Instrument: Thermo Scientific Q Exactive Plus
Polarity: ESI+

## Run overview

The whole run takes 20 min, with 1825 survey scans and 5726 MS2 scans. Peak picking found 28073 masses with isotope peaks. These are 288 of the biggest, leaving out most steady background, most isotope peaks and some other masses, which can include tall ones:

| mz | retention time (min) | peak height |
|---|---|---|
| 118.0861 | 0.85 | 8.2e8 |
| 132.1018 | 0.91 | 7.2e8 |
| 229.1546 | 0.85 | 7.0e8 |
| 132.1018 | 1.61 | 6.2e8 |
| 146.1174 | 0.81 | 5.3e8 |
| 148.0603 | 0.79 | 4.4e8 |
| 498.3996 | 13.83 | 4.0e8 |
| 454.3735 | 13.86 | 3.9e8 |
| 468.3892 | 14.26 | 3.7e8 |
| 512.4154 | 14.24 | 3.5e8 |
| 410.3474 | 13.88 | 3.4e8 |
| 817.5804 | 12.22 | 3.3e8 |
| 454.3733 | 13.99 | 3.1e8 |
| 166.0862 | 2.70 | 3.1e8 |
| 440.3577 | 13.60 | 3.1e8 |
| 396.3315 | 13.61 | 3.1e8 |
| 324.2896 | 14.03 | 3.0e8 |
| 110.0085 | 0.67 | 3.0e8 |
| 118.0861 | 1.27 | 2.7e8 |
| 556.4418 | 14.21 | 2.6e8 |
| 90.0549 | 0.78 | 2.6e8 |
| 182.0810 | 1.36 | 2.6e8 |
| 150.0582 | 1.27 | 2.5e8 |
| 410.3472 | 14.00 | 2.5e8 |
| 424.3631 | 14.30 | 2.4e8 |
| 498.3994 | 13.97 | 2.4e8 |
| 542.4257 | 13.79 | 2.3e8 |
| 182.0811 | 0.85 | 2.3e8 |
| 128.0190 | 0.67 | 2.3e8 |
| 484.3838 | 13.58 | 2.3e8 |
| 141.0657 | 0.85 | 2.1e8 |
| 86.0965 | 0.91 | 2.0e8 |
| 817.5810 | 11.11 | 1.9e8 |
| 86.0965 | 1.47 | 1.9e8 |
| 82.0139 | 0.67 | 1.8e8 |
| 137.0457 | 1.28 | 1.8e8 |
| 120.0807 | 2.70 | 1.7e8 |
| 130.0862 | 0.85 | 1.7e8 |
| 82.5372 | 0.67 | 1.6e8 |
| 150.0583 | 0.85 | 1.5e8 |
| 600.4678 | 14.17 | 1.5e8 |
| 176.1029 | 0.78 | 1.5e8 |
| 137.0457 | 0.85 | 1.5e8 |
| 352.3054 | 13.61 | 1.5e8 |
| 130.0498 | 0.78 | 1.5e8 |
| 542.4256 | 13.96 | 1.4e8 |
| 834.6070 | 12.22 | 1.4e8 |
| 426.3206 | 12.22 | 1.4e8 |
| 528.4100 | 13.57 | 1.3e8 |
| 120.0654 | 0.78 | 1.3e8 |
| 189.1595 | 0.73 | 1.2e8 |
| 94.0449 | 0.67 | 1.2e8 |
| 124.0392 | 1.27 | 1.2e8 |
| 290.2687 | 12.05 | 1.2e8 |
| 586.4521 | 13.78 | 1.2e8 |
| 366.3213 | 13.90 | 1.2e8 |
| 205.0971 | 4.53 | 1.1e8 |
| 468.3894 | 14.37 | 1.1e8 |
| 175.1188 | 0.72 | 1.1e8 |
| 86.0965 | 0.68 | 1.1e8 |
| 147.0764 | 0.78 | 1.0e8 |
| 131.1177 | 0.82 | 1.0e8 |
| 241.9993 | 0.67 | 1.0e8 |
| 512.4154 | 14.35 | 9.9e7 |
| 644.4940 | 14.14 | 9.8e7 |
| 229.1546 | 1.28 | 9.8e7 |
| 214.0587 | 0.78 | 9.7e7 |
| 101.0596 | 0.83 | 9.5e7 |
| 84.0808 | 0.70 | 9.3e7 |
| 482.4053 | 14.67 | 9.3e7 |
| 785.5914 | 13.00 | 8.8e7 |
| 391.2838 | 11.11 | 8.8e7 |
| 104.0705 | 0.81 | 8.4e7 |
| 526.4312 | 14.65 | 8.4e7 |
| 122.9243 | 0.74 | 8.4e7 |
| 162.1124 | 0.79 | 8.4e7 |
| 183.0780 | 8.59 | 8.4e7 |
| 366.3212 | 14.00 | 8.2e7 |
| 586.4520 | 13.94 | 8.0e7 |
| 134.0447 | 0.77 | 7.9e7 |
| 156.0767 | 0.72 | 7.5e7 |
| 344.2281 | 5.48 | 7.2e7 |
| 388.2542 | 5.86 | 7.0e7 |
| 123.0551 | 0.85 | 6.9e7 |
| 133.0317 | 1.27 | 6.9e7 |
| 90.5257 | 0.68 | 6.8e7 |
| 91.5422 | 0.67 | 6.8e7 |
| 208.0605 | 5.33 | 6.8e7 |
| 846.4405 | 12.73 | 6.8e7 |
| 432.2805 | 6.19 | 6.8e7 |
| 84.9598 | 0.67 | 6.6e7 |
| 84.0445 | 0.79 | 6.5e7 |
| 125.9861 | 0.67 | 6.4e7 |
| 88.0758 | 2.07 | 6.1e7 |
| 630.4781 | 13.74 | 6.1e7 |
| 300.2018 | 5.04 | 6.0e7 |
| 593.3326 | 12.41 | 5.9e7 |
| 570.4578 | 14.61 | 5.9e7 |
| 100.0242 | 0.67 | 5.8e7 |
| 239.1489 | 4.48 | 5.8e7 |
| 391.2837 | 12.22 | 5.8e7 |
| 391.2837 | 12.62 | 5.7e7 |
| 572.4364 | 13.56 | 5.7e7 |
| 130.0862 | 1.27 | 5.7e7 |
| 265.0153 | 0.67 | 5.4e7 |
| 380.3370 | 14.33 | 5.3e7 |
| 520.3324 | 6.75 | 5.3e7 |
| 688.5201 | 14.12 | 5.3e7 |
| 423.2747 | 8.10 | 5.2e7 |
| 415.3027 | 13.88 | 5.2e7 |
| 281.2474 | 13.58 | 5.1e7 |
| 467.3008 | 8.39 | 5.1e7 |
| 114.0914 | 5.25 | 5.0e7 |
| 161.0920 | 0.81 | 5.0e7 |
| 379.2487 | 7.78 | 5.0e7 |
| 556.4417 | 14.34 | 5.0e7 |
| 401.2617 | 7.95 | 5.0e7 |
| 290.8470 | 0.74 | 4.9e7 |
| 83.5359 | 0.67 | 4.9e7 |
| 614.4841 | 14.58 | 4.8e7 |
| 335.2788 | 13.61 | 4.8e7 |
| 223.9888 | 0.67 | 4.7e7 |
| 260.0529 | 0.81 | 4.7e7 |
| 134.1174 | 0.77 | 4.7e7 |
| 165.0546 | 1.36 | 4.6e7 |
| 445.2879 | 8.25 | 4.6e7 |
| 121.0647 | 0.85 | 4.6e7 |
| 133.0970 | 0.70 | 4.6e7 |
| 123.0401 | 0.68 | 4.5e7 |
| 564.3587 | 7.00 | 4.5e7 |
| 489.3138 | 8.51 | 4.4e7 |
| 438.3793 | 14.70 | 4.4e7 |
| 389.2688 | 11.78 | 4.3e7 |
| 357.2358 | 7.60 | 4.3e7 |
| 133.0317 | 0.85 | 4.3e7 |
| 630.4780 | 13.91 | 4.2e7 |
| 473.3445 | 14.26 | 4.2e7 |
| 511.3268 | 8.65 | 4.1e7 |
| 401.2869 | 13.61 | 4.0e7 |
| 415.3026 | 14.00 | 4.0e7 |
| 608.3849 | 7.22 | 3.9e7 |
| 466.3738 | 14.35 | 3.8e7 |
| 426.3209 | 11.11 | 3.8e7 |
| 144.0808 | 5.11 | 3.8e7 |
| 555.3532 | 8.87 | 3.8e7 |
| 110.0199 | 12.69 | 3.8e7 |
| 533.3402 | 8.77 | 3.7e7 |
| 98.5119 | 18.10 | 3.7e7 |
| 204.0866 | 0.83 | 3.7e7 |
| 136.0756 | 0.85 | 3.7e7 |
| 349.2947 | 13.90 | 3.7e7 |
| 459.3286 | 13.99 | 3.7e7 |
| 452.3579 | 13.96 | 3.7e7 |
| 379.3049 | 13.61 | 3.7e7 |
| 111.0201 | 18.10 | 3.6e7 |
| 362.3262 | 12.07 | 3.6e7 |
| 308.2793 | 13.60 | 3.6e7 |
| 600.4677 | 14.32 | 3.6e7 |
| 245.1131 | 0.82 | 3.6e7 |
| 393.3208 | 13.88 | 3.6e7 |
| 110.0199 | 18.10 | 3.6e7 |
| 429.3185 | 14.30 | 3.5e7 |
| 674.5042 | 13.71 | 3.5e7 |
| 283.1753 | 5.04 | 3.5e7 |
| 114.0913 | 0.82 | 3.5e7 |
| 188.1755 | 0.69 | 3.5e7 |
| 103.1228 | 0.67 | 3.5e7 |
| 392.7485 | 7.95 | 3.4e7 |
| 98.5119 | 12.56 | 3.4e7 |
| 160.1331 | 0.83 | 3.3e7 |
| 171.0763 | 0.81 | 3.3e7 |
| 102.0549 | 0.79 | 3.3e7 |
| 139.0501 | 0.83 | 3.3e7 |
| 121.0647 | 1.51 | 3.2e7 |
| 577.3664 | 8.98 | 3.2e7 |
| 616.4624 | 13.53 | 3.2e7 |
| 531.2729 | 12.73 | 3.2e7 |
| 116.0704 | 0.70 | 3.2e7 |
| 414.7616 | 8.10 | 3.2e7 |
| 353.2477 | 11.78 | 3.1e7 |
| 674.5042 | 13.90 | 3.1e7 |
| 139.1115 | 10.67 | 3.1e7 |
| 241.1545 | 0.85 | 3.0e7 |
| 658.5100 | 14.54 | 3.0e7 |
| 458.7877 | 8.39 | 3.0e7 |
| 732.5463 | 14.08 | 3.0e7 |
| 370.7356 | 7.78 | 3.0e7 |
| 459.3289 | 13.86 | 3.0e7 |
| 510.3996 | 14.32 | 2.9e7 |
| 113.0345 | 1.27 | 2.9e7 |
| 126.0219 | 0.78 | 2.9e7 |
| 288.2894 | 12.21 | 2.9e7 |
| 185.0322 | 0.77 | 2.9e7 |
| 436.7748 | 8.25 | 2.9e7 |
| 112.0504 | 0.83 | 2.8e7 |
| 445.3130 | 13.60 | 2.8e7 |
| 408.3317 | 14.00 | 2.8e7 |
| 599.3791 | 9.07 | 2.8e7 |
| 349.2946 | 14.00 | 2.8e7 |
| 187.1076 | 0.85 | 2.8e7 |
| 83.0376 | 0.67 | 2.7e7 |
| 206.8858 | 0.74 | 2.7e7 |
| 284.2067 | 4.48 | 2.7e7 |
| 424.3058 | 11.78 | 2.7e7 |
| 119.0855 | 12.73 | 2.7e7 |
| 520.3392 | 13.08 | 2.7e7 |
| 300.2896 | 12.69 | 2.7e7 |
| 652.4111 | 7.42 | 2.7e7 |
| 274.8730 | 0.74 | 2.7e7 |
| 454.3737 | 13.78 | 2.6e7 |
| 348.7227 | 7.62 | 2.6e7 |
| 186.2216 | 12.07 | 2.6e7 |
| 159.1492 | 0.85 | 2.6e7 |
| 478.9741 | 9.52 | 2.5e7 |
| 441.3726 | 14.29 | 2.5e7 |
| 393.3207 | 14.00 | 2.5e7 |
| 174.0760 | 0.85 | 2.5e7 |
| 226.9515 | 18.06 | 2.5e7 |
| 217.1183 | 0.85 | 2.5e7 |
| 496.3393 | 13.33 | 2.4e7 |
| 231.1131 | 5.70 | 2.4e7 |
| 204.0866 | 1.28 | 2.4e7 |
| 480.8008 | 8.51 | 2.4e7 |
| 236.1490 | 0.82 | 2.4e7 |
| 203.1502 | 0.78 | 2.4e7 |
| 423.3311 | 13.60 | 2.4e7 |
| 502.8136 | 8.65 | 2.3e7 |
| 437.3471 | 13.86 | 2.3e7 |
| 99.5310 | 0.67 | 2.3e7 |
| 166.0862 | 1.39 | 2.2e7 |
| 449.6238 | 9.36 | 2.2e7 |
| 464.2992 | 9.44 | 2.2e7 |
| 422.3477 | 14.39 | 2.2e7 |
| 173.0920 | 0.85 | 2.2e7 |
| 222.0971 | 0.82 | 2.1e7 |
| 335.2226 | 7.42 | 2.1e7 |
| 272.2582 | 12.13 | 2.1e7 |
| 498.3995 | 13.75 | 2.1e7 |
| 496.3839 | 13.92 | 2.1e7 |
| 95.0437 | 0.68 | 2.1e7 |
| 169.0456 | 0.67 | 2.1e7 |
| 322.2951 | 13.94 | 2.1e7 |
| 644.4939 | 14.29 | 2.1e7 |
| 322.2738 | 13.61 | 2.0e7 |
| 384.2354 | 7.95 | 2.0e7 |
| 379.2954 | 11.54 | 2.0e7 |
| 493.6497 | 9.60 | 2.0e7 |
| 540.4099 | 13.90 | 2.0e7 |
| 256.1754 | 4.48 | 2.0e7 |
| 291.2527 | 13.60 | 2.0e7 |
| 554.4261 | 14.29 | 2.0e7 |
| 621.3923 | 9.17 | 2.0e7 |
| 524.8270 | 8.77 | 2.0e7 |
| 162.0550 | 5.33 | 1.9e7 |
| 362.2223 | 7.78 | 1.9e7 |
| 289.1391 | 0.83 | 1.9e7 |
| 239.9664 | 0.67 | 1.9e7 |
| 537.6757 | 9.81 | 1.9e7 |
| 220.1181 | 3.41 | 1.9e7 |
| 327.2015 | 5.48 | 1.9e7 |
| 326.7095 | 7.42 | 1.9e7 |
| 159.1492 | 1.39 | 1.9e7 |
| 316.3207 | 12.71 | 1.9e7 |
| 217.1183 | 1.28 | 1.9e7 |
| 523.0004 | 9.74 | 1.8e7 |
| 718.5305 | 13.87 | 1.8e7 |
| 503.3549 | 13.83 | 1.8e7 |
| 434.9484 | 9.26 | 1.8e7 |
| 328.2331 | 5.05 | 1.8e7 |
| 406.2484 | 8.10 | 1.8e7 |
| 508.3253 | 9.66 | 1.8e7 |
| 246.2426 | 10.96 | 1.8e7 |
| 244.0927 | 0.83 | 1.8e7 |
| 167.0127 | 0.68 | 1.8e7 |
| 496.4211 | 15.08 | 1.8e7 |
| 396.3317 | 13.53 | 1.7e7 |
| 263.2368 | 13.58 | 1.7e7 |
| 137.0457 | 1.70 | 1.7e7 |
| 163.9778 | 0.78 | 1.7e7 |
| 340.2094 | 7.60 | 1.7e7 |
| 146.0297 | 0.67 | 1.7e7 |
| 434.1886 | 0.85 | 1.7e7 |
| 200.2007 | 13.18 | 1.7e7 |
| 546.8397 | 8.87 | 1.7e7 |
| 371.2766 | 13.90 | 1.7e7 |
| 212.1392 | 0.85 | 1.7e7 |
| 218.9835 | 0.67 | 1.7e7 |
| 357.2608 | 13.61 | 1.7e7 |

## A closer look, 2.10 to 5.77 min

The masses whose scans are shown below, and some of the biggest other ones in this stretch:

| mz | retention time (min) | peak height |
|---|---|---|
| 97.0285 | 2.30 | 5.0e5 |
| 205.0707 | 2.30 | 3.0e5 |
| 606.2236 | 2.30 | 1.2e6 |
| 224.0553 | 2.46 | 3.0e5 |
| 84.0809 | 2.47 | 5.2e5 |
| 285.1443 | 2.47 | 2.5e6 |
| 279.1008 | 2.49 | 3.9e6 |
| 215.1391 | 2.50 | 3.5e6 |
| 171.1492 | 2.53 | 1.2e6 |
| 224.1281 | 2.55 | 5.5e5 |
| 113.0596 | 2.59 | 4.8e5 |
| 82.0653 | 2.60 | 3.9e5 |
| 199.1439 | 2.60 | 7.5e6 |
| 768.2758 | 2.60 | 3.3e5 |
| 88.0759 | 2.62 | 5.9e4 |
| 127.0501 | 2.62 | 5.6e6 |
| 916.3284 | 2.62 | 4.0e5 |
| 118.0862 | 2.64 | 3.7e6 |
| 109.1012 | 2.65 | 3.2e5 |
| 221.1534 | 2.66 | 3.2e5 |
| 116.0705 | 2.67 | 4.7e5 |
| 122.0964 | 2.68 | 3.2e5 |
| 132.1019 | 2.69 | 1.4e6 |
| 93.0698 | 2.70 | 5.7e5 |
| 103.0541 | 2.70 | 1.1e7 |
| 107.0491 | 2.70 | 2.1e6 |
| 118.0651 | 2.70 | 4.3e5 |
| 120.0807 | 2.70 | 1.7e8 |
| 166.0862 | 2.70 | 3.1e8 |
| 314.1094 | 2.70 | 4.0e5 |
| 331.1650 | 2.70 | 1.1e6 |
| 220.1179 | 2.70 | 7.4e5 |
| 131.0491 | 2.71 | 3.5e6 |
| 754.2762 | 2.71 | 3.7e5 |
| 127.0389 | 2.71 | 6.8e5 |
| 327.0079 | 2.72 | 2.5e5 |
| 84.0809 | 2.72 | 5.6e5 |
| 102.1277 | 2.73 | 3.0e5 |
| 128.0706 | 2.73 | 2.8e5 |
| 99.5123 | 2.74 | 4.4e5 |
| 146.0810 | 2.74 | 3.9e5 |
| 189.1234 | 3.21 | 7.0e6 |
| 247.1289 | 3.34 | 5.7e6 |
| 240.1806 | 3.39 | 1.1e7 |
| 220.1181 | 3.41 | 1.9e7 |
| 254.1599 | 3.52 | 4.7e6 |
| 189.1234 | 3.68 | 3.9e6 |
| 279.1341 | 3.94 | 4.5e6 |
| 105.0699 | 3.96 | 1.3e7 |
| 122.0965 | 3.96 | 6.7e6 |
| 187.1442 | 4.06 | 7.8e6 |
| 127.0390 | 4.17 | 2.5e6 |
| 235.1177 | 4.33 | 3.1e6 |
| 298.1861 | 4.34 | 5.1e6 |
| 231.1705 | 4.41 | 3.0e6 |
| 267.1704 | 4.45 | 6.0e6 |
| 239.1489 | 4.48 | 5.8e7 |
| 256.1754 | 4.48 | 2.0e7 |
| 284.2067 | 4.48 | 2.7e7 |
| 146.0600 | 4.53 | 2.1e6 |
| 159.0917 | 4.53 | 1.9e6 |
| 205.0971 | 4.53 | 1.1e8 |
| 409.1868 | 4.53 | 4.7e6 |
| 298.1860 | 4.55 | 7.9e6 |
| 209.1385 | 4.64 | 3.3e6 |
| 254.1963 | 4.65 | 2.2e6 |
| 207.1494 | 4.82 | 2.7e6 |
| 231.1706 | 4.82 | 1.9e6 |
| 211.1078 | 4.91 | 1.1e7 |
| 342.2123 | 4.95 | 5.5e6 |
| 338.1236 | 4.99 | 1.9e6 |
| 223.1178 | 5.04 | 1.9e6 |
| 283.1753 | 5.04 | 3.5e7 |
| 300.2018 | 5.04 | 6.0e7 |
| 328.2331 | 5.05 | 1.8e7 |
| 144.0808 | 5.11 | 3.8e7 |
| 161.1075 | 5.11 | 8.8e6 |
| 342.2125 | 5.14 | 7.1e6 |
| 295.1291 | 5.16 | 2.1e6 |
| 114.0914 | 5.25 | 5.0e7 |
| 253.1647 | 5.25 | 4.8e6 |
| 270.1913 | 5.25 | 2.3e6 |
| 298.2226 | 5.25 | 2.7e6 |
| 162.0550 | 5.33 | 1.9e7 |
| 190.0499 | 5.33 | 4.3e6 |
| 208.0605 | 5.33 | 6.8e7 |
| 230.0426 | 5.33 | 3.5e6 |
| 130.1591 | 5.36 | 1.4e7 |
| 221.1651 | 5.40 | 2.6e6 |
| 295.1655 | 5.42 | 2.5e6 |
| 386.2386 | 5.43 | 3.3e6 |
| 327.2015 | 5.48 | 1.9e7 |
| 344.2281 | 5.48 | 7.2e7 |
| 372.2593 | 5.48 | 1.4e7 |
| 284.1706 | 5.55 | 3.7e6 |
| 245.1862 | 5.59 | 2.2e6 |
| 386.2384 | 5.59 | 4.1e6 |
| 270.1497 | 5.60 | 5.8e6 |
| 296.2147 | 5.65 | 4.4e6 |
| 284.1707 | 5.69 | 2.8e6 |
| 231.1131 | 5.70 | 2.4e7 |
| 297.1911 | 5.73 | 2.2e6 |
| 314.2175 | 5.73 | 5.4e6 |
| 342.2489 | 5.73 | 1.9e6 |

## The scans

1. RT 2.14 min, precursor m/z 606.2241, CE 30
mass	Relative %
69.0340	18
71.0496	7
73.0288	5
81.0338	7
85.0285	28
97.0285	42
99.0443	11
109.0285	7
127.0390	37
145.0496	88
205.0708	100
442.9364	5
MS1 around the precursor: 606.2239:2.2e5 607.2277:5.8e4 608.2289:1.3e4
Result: Ion C22H40NO18+, likely [M+NH4]+ of C22H36O18; structure open.
Assigned peaks: 69.0340 C4H5O+ | 71.0496 C4H7O+ | 73.0288 C3H5O2+ | 81.0338 C5H5O+ | 85.0285 C4H5O2+ | 97.0285 C5H5O2+ | 99.0443 C5H7O2+ | 109.0285 C6H5O2+ | 127.0390 C6H7O3+ | 145.0496 C6H9O4+ | 205.0708 C8H13O6+

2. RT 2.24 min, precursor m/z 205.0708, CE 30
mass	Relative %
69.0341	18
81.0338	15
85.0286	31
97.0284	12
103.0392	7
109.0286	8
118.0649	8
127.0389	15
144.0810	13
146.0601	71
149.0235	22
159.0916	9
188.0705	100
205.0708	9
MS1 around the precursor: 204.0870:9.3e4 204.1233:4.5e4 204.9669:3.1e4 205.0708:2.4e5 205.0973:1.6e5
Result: Elutes with scan 1, which has this ion among its fragments, so it may be a piece formed before the scan. Going by this scan only: Tentative composition C8H13O6+. This spectrum alone may not be enough to confirm it. Much of the strong signal is not assigned to this ion. The spectrum may be mixed.

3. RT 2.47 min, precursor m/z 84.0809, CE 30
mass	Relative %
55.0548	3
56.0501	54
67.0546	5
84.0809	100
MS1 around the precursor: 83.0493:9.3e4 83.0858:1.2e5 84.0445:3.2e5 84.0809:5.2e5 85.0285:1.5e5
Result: Ion formula C5H10N+; adduct and structure open.
Chance of each structure: Prolinol, OCC1CCCN1 as [M+H-H2O]+, p=0.21 | piperidin-3-ol, OC1CCCNC1 as [M+H-H2O]+, p=0.10 | Tetrahydropyridine, C1=CNCCC1 as [M+H]+, p=0.05 | something else, p=0.64
Assigned peaks: 55.0548 C4H7+ loss of CH3N | 56.0501 C3H6N+ loss of C2H4 | 67.0546 C5H7+ loss of NH3 | 84.0809 C5H10N+ (precursor)

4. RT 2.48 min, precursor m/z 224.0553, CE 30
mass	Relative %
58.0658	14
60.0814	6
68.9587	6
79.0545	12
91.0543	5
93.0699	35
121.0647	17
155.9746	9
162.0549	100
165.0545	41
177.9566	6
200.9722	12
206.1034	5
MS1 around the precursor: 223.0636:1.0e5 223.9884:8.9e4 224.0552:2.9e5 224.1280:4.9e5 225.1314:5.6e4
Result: Tentative composition C10H10NO5+. This spectrum alone may not be enough to confirm it. The spectrum may be mixed.
Chance of each structure for C10H9NO5 [M+H]+: 2,3-dihydro-3,5-dihydroxy-2-oxo-3-indoleacetic acid, O=C(O)CC1(O)C(=O)Nc2ccc(O)cc21, p=0.26 | something else, p=0.74
Assigned peaks: 79.0545 C6H7+ loss of C4H3NO5 | 91.0543 C7H7+ loss of C3H3NO5 | 93.0699 C7H9+ loss of C3HNO5 | 121.0647 C8H9O+ loss of C2HNO4 | 162.0549 C9H8NO2+ loss of CH2O3 | 165.0545 C9H9O3+ loss of CHNO2

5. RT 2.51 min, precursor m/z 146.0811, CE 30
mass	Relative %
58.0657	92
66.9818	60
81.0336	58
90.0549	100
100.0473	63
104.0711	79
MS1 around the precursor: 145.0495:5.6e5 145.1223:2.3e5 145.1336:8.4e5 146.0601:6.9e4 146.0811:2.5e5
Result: Ion formula C6H12NO3+; adduct and structure open.
Chance of each structure for C6H11NO3 [M+H]+: 2-acetamidobutanoic acid, CCC(NC(C)=O)C(=O)O, p=0.25 | N-acetyl-2-methylalanine, CC(=O)NC(C)(C)C(=O)O, p=0.05 | 2-oxoethyl 2-(dimethylamino)acetate, CN(C)CC(=O)OCC=O, p=0.04 | something else, p=0.66
Assigned peaks: 58.0657 C3H8N+ loss of C3H4O3 | 81.0336 C5H5O+ | 90.0549 C3H8NO2+ loss of C3H4O | 104.0711 C4H10NO2+ loss of C2H2O

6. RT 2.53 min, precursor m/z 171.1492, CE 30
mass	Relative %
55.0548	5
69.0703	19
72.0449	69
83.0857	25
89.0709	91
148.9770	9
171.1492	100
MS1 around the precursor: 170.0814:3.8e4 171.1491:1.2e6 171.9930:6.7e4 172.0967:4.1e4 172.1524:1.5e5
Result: Ion C9H19N2O+, likely [M+H]+ of C9H18N2O; structure open.
Chance of each structure for C9H18N2O [M+H]+: 3-Cyclohexyl-1,1-dimethylurea, CN(C)C(=O)NC1CCCCC1, p=0.28 | something else, p=0.72
Assigned peaks: 55.0548 C4H7+ loss of C5H12N2O | 69.0703 C5H9+ loss of C4H10N2O | 72.0449 C3H6NO+ loss of C6H13N | 83.0857 C6H11+ loss of C3H8N2O | 89.0709 C3H9N2O+ loss of C6H10 | 171.1492 C9H19N2O+ (precursor)

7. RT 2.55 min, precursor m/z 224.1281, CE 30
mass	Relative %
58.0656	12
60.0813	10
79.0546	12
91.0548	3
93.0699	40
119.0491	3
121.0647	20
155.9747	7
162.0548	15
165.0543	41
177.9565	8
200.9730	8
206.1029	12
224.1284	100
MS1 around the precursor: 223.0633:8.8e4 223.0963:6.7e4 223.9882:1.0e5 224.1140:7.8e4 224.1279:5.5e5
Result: Ion formula C12H18NO3+; adduct and structure open.
Assigned peaks: 58.0656 C3H8N+ loss of C9H10O3 | 60.0813 C3H10N+ loss of C9H8O3 | 79.0546 C6H7+ loss of C6H11NO3 | 91.0548 C7H7+ loss of C5H11NO3 | 93.0699 C7H9+ loss of C5H9NO3 | 119.0491 C8H7O+ loss of C4H11NO2 | 121.0647 C8H9O+ loss of C4H9NO2 | 162.0548 C9H8NO2+ | 165.0543 C9H9O3+ loss of C3H9N | 224.1284 C12H18NO3+ (precursor)

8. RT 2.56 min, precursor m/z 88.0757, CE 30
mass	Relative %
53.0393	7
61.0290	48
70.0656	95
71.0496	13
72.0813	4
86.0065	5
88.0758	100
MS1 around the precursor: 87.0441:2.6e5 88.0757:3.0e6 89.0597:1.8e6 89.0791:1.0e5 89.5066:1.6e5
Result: Ion C4H10NO+, likely [M+H]+ of C4H9NO; structure open.
Chance of each structure for C4H9NO [M+H]+: Isobutyramide, CC(C)C(N)=O, p=0.31 | 3-aminobutan-2-one, CC(=O)C(C)N, p=0.05 | something else, p=0.64
Assigned peaks: 53.0393 C4H5+ loss of H2O + NH3 | 70.0656 C4H8N+ loss of H2O | 71.0496 C4H7O+ loss of NH3 | 88.0758 C4H10NO+ (precursor)

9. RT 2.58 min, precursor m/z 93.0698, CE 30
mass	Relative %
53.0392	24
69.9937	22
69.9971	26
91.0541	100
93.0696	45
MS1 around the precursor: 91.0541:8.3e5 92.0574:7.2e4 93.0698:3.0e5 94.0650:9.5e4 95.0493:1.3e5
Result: Ion formula C7H9+; adduct and structure open.

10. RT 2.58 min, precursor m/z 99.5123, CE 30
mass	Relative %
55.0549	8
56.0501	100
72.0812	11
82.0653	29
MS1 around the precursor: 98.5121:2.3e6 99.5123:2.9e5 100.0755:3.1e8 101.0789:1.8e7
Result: No annotation. The spectrum may be mixed.

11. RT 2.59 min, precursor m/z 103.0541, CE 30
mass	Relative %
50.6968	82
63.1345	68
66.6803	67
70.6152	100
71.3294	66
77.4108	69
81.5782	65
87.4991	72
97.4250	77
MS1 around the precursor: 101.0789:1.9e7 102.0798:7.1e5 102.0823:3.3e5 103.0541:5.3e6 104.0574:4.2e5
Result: Ion formula C8H7+; adduct and structure open. May be an in-source fragment. Much of the strong signal is not assigned to this ion.

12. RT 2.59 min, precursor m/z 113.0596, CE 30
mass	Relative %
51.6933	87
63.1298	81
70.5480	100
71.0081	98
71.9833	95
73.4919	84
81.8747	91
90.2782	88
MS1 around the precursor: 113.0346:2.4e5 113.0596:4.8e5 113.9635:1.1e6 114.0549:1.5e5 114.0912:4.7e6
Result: Tentative composition C6H9O2+. Much of the strong signal is not assigned to this ion.

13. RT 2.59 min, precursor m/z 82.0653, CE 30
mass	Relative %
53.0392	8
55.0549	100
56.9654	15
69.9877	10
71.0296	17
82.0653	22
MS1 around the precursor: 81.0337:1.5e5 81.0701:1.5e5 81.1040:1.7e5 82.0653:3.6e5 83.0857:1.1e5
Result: Tentative composition C5H8N+.
Assigned peaks: 53.0392 C4H5+ loss of CH3N | 55.0549 C4H7+ loss of HCN | 82.0653 C5H8N+ (precursor)

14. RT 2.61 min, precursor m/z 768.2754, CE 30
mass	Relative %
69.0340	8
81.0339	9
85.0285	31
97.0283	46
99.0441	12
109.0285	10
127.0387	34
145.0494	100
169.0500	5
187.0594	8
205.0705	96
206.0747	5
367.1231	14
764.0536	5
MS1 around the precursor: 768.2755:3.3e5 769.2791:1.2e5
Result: Ion C28H50NO23+, likely [M+NH4]+ of C28H46O23; structure open. Class: Organooxygen compounds.
Assigned peaks: 69.0340 C4H5O+ | 81.0339 C5H5O+ | 85.0285 C4H5O2+ | 97.0283 C5H5O2+ | 99.0441 C5H7O2+ | 109.0285 C6H5O2+ | 127.0387 C6H7O3+ | 145.0494 C6H9O4+ | 169.0500 C8H9O4+ | 187.0594 C8H11O5+ | 205.0705 C8H13O6+ | 367.1231 C14H23O11+

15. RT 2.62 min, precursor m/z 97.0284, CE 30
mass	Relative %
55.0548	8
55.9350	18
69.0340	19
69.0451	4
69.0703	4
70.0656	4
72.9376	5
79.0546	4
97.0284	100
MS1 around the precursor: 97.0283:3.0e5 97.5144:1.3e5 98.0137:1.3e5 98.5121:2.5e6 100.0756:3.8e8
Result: This mass peaks at the same time as that of scan 1, whose fragments include this mass, so it may be a piece formed before the scan. Going by this scan only: Losses from the precursor: CO to 69.0340. Small ions: 69.0340 C4H5O+. The spectrum may be mixed.

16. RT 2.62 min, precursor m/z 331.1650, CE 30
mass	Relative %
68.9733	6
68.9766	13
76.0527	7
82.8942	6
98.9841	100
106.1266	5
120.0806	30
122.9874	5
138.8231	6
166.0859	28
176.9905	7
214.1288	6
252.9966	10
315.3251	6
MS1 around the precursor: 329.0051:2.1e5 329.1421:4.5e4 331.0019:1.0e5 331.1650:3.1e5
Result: Ion formula C18H23N2O4+; adduct and structure open. Much of the strong signal is not assigned to this ion.

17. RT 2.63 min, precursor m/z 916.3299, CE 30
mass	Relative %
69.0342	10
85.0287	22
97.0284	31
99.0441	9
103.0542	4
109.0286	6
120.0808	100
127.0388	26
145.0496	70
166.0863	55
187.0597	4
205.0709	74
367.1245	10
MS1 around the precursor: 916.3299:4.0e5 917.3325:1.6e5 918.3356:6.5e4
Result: Small ions: 145.0496 C6H9O4+, 127.0388 C6H7O3+, 120.0808 C8H10N+, 109.0286 C6H5O2+, 99.0441 C5H7O2+, 97.0284 C5H5O2+, 85.0287 C4H5O2+.

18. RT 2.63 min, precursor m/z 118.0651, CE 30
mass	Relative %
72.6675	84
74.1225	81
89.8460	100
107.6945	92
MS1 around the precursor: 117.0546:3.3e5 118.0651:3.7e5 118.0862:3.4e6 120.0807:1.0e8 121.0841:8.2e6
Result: Tentative composition C8H8N+. May be an in-source fragment. Much of the strong signal is not assigned to this ion. The spectrum may be mixed.

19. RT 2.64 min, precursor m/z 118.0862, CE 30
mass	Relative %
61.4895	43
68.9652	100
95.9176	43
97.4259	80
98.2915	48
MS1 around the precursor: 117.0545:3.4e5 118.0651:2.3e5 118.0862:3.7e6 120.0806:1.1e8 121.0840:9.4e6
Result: Tentative composition C5H12NO2+. A better scan would help confirm this. Much of the strong signal is not assigned to this ion.

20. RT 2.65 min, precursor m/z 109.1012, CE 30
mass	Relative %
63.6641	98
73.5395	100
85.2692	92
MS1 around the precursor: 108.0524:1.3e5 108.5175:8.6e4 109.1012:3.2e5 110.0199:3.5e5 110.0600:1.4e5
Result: Tentative composition C8H13+. May be an in-source fragment. Much of the strong signal is not assigned to this ion.

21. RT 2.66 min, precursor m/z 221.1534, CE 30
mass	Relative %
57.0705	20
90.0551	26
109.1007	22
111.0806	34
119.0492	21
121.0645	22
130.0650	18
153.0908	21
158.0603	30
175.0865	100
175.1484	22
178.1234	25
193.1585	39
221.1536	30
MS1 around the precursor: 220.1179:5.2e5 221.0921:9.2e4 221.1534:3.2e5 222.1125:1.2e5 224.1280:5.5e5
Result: Ion C14H21O2+, likely [M+H]+ of C14H20O2; structure open.
Assigned peaks: 57.0705 C4H9+ loss of C10H12O2 | 109.1007 C8H13+ loss of C6H8O2 | 111.0806 C7H11O+ loss of C7H10O | 119.0492 C8H7O+ loss of C6H14O | 121.0645 C8H9O+ loss of C6H12O | 153.0908 C9H13O2+ loss of C5H8 | 175.1484 C13H19+ loss of CH2O2 | 193.1585 C13H21O+ loss of CO | 221.1536 C14H21O2+ (precursor)

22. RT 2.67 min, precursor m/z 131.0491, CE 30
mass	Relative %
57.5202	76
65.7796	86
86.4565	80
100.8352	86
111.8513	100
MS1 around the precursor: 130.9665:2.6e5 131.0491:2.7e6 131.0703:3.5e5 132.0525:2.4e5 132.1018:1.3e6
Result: Tentative composition C9H7O+. A better scan would help confirm this. Much of the strong signal is not assigned to this ion.

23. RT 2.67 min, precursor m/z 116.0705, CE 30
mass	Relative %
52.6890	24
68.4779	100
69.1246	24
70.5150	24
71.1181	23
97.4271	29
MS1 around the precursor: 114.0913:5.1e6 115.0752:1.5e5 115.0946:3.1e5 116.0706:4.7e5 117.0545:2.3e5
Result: Tentative composition C5H10NO2+. A better scan would help confirm this. Much of the strong signal is not assigned to this ion.

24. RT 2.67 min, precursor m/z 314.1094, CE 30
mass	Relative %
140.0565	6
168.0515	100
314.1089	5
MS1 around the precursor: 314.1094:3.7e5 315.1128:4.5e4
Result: Tentative composition C11H16N5O6+. A better scan would help confirm this.
Assigned peaks: 168.0515 C5H6N5O2+ loss of C6H10O4 | 314.1089 C11H16N5O6+ (precursor)

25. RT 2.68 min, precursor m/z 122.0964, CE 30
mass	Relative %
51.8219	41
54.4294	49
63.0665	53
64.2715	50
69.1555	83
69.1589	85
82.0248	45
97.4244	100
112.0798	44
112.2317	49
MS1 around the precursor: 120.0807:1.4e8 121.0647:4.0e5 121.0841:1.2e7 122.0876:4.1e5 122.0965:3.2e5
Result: Tentative composition C8H12N+. Much of the strong signal is not assigned to this ion. The spectrum may be mixed.

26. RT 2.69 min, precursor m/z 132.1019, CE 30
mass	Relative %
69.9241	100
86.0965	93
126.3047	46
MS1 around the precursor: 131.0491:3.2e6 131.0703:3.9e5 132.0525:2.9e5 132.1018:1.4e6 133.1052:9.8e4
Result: Ion formula C6H14NO2+; adduct and structure open. A better scan would help confirm this. Much of the strong signal is not assigned to this ion.

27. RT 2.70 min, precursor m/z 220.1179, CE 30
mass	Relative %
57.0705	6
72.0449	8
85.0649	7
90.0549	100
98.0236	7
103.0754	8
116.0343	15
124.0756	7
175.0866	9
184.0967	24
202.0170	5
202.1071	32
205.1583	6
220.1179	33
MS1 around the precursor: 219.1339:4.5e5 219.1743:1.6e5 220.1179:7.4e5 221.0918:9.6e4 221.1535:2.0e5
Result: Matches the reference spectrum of pantothenic acid. Formula C9H17NO5, ion [M+H]+, structure CC(C)(CO)C(O)C(=O)NCCC(=O)O.
Assigned peaks: 57.0705 C4H9+ loss of C5H9NO5 | 72.0449 C3H6NO+ loss of C6H12O4 | 85.0649 C5H9O+ loss of C4H9NO4 | 90.0549 C3H8NO2+ loss of C6H10O3 | 98.0236 C4H4NO2+ | 103.0754 C5H11O2+ (piece *C(O)C(C)(C)CO) | 116.0343 C4H6NO3+ (piece *C(=O)NCCC(=O)O) | 124.0756 C7H10NO+ | 184.0967 C9H14NO3+ loss of 2 H2O | 202.1071 C9H16NO4+ loss of H2O | 220.1179 C9H18NO5+ (precursor)

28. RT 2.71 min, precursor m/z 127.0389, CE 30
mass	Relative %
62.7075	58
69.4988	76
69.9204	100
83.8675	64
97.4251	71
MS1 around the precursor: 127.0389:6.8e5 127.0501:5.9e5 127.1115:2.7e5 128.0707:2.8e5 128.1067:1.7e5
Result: Tentative composition C6H7O3+. A better scan would help confirm this. Much of the strong signal is not assigned to this ion. The spectrum may be mixed.

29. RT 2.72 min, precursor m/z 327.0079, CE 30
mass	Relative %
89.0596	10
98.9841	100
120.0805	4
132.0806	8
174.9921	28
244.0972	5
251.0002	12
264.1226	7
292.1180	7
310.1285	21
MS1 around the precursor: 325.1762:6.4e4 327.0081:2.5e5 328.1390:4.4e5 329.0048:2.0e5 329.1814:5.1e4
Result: Tentative composition C9H19Cl3O4P+. A better scan would help confirm this.
Chance of each structure for C9H18Cl3O4P [M+H]+: Tris(1-chloro-2-propyl)phosphate, CC(CCl)OP(=O)(OC(C)CCl)OC(C)CCl, p=0.28 | Tris(2-chloropropyl) phosphate, CC(Cl)COP(=O)(OCC(C)Cl)OCC(C)Cl, p=0.03 | something else, p=0.69

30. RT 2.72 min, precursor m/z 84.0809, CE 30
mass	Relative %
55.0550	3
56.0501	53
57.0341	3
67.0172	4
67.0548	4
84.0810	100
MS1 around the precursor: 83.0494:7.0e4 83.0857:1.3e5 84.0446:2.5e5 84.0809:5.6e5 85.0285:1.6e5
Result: Ion formula C5H10N+; adduct and structure open.
Chance of each structure: Prolinol, OCC1CCCN1 as [M+H-H2O]+, p=0.21 | piperidin-3-ol, OC1CCCNC1 as [M+H-H2O]+, p=0.10 | Tetrahydropyridine, C1=CNCCC1 as [M+H]+, p=0.05 | something else, p=0.64
Assigned peaks: 55.0550 C4H7+ loss of CH3N | 56.0501 C3H6N+ loss of C2H4 | 67.0548 C5H7+ loss of NH3 | 84.0810 C5H10N+ (precursor)

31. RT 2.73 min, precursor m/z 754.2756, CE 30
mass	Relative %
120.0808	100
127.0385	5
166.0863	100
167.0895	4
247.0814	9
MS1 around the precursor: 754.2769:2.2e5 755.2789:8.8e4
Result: Tentative formulas, best first: C31H48NO20+ 0.82; C44H40N3O9+ 0.17. Top candidate: [M+NH4]+ of C31H44O20. Assuming C31H48NO20+: peaks explained: 247.0814 C10H15O7+, 166.0863 C9H12NO2+, 127.0385 C6H7O3+.

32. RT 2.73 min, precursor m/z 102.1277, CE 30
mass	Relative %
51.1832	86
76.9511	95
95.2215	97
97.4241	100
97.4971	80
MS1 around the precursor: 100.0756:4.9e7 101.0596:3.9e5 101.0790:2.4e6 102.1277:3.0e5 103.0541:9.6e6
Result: Tentative composition C6H16N+. A better scan would help confirm this. Much of the strong signal is not assigned to this ion. The spectrum may be mixed.

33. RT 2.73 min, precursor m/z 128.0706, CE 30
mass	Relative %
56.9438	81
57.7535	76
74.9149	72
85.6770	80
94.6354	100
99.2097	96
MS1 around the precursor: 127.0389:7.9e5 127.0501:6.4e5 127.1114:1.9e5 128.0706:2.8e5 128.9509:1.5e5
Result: Ion formula C6H10NO2+; adduct and structure open. This ion alone may not settle the call. Much of the strong signal is not assigned to this ion.

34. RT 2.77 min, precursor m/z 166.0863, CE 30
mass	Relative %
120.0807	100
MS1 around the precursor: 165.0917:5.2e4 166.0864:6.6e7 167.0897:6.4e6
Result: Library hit: Phenylalanine; C9H11NO2; [M+H]+; c1cccc(CC(N)C(=O)O)c1.
Assigned peaks: 120.0807 C8H10N+ loss of CH2O2

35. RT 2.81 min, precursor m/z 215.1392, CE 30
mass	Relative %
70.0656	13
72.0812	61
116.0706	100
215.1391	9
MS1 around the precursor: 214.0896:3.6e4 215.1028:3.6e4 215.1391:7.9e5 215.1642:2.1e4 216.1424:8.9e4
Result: C10H18N2O3, seen as [M+H]+. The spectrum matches Valylproline, C(=O)(C(N)C(C)C)N1CCCC1C(=O)O (MSI level 2).
Assigned peaks: 70.0656 C4H8N+ pyrrolinium (proline/pyrrolidine immonium) | 72.0812 C4H10N+ valine immonium | 116.0706 C5H10NO2+ (piece *N1CCCC1C(=O)O) | 215.1391 C10H19N2O3+ (precursor)

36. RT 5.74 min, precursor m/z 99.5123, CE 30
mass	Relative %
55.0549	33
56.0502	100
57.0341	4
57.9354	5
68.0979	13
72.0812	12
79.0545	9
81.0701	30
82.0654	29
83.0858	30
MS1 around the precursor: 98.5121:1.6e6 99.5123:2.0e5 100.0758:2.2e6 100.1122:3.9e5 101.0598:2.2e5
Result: No confident match or formula. The spectrum may be mixed.

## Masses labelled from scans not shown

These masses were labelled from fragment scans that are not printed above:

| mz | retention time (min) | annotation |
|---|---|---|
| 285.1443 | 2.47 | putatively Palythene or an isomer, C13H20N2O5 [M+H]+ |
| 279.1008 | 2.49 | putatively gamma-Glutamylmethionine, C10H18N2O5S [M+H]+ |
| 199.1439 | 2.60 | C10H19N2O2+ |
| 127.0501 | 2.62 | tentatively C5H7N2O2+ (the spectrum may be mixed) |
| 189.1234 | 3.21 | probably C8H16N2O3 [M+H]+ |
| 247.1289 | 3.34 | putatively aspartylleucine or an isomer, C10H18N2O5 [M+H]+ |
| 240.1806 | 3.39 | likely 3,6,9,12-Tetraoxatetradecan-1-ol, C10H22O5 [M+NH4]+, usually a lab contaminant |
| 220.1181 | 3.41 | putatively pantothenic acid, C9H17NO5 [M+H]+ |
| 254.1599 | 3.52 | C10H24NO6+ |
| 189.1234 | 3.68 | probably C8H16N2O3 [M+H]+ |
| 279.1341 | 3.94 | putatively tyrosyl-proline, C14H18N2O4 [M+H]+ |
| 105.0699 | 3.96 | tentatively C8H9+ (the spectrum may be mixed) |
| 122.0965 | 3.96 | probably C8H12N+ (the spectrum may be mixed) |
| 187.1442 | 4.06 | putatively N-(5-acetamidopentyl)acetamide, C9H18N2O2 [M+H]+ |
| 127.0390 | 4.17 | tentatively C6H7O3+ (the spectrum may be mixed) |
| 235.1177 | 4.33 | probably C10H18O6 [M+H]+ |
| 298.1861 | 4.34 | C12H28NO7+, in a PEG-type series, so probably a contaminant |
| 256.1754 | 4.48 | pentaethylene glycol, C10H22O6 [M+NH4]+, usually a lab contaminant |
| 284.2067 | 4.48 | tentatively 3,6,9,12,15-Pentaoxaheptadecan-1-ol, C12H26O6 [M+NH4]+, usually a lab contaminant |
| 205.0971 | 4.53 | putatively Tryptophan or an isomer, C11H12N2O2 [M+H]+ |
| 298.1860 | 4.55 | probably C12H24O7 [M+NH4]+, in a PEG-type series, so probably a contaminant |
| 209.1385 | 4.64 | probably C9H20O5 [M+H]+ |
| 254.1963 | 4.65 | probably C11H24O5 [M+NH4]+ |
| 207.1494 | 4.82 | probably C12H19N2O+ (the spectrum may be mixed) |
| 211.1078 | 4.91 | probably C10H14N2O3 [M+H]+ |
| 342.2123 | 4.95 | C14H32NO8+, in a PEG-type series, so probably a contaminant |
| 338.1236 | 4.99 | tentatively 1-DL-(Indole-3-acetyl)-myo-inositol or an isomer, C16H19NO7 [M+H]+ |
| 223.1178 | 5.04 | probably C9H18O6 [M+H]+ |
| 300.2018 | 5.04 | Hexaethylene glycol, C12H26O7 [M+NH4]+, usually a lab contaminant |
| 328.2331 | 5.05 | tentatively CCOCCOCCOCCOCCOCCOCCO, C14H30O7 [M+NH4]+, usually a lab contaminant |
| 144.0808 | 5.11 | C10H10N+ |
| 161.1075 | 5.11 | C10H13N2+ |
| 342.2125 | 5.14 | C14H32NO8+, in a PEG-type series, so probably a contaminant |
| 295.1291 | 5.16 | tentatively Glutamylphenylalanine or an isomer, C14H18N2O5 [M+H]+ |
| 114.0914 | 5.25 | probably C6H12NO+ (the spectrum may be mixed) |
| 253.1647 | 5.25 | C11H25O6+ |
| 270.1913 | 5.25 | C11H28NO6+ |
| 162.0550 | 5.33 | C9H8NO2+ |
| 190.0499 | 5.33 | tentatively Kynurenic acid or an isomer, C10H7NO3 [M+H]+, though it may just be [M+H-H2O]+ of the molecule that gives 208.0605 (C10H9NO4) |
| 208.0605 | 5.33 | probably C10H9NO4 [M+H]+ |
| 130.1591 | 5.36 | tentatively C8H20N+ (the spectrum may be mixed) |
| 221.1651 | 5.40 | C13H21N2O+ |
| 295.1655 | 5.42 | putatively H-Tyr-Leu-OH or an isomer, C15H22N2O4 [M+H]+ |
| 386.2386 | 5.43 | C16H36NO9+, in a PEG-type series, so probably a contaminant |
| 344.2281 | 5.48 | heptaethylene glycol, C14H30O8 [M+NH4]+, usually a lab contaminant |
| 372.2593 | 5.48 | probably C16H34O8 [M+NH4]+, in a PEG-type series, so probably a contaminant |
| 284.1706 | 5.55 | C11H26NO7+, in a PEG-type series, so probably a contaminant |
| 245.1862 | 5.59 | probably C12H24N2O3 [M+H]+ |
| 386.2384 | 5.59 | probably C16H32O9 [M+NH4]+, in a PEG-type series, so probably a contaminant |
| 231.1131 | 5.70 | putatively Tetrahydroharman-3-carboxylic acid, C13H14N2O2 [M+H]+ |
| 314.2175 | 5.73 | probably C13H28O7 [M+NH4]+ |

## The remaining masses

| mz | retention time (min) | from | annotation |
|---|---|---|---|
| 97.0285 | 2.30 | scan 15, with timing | probably an in-source fragment of the molecule that gives 606.2236 (C22H36O18) |
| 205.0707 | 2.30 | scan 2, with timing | C8H13O6+, probably an in-source fragment of the molecule that gives 606.2236 (C22H36O18) |
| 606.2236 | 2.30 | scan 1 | probably C22H36O18 [M+NH4]+ |
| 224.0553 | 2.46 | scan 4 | tentatively C10H10NO5+ (the spectrum may be mixed) |
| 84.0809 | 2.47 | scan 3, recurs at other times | C5H10N+ (perhaps background, or a peak's tail) |
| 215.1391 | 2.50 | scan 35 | putatively Valylproline, C10H18N2O3 [M+H]+ |
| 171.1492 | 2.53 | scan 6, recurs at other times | probably C9H18N2O [M+H]+ (perhaps background, or a peak's tail) |
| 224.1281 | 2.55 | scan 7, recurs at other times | C12H18NO3+ (perhaps background, or a peak's tail) |
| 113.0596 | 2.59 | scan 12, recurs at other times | tentatively C6H9O2+ (the spectrum may be mixed) (perhaps background, or a peak's tail) |
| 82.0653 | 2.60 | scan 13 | tentatively C5H8N+ |
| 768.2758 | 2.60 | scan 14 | probably C28H46O23 [M+NH4]+ |
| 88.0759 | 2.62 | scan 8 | probably C4H9NO [M+H]+ |
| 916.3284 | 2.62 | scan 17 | unassigned |
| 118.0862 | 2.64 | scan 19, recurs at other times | tentatively C5H12NO2+ (the spectrum may be mixed) (perhaps background, or a peak's tail) |
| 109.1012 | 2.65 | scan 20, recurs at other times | tentatively C8H13+ (the spectrum may be mixed) (perhaps background, or a peak's tail) |
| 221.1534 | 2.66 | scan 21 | probably C14H20O2 [M+H]+ |
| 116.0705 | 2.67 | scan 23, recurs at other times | tentatively C5H10NO2+ (the spectrum may be mixed) (perhaps background, or a peak's tail) |
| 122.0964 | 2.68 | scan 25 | tentatively C8H12N+ (the spectrum may be mixed) |
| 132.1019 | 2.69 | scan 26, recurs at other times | probably C6H14NO2+ (the spectrum may be mixed) (perhaps background, or a peak's tail) |
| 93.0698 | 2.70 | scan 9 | probably C7H9+ |
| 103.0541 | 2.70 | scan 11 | probably C8H7+ (the spectrum may be mixed) |
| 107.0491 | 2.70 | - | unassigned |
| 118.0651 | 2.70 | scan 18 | tentatively C8H8N+ (the spectrum may be mixed) |
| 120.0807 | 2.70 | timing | probably an in-source fragment of the molecule that gives 166.0862 (putatively Phenylalanine) |
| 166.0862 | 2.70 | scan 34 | putatively Phenylalanine, C9H11NO2 [M+H]+ |
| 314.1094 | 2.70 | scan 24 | tentatively C11H16N5O6+ |
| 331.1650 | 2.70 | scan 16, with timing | probably [2M+H]+ of the molecule that gives 166.0862 (putatively Phenylalanine) |
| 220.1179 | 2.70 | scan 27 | putatively pantothenic acid, C9H17NO5 [M+H]+ |
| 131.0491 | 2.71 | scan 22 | tentatively C9H7O+ (the spectrum may be mixed) |
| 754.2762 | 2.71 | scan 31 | unassigned |
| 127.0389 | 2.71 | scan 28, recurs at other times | tentatively C6H7O3+ (the spectrum may be mixed) (perhaps background, or a peak's tail) |
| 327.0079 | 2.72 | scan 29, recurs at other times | tentatively C9H19Cl3O4P+ (perhaps background, or a peak's tail) |
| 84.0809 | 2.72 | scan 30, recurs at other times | C5H10N+ (perhaps background, or a peak's tail) |
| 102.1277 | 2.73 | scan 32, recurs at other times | tentatively C6H16N+ (the spectrum may be mixed) (perhaps background, or a peak's tail) |
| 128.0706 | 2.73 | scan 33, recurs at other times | probably C6H10NO2+ (the spectrum may be mixed) (perhaps background, or a peak's tail) |
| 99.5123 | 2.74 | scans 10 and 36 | unassigned |
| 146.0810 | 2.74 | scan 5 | C6H12NO3+ |
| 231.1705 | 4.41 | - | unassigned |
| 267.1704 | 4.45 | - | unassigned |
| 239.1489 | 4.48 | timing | probably [M+H]+ of the molecule that gives 256.1754 (pentaethylene glycol), usually a lab contaminant |
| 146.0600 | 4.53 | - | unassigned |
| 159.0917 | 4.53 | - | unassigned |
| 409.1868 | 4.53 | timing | probably [2M+H]+ of the molecule that gives 205.0971 (putatively Tryptophan or an isomer) |
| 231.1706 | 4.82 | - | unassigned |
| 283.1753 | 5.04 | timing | probably [M+H]+ of the molecule that gives 300.2018 (Hexaethylene glycol), usually a lab contaminant |
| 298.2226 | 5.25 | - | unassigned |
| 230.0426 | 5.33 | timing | probably [M+Na]+ of the molecule that gives 208.0605 (C10H9NO4) |
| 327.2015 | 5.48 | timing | probably [M+H]+ of the molecule that gives 344.2281 (heptaethylene glycol), usually a lab contaminant |
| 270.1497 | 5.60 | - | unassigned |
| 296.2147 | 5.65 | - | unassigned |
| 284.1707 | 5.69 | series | probably a PEG-type polymer or detergent, one of a series 44.026 Da apart in neutral mass |
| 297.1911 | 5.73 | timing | probably [M+H]+ of the molecule that gives 314.2175 (C13H28O7) |
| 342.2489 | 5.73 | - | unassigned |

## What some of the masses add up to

- At 2.30 min, 3 masses probably come from one molecule, C22H36O18: 606.2236 [M+NH4]+, 97.0285 fragment and 205.0707 fragment.
- At 2.70 min, 3 masses probably come from one molecule, putatively Phenylalanine (C9H11NO2): 166.0862 [M+H]+, 331.1650 [2M+H]+ and 120.0807 fragment.
- At 4.48 min, 2 masses probably come from one molecule, pentaethylene glycol (C10H22O6), usually a lab contaminant: 256.1754 [M+NH4]+ and 239.1489 [M+H]+.
- At 4.53 min, 2 masses probably come from one molecule, putatively Tryptophan or an isomer (C11H12N2O2): 205.0971 [M+H]+ and 409.1868 [2M+H]+.
- At 5.04 min, 2 masses probably come from one molecule, Hexaethylene glycol (C12H26O7), usually a lab contaminant: 300.2018 [M+NH4]+ and 283.1753 [M+H]+.
- At 5.33 min, 2 masses probably come from one molecule, C10H9NO4: 208.0605 [M+H]+ and 230.0426 [M+Na]+.
- At 5.48 min, 2 masses probably come from one molecule, heptaethylene glycol (C14H30O8), usually a lab contaminant: 344.2281 [M+NH4]+ and 327.2015 [M+H]+.
- At 5.73 min, 2 masses probably come from one molecule, C13H28O7: 314.2175 [M+NH4]+ and 297.1911 [M+H]+.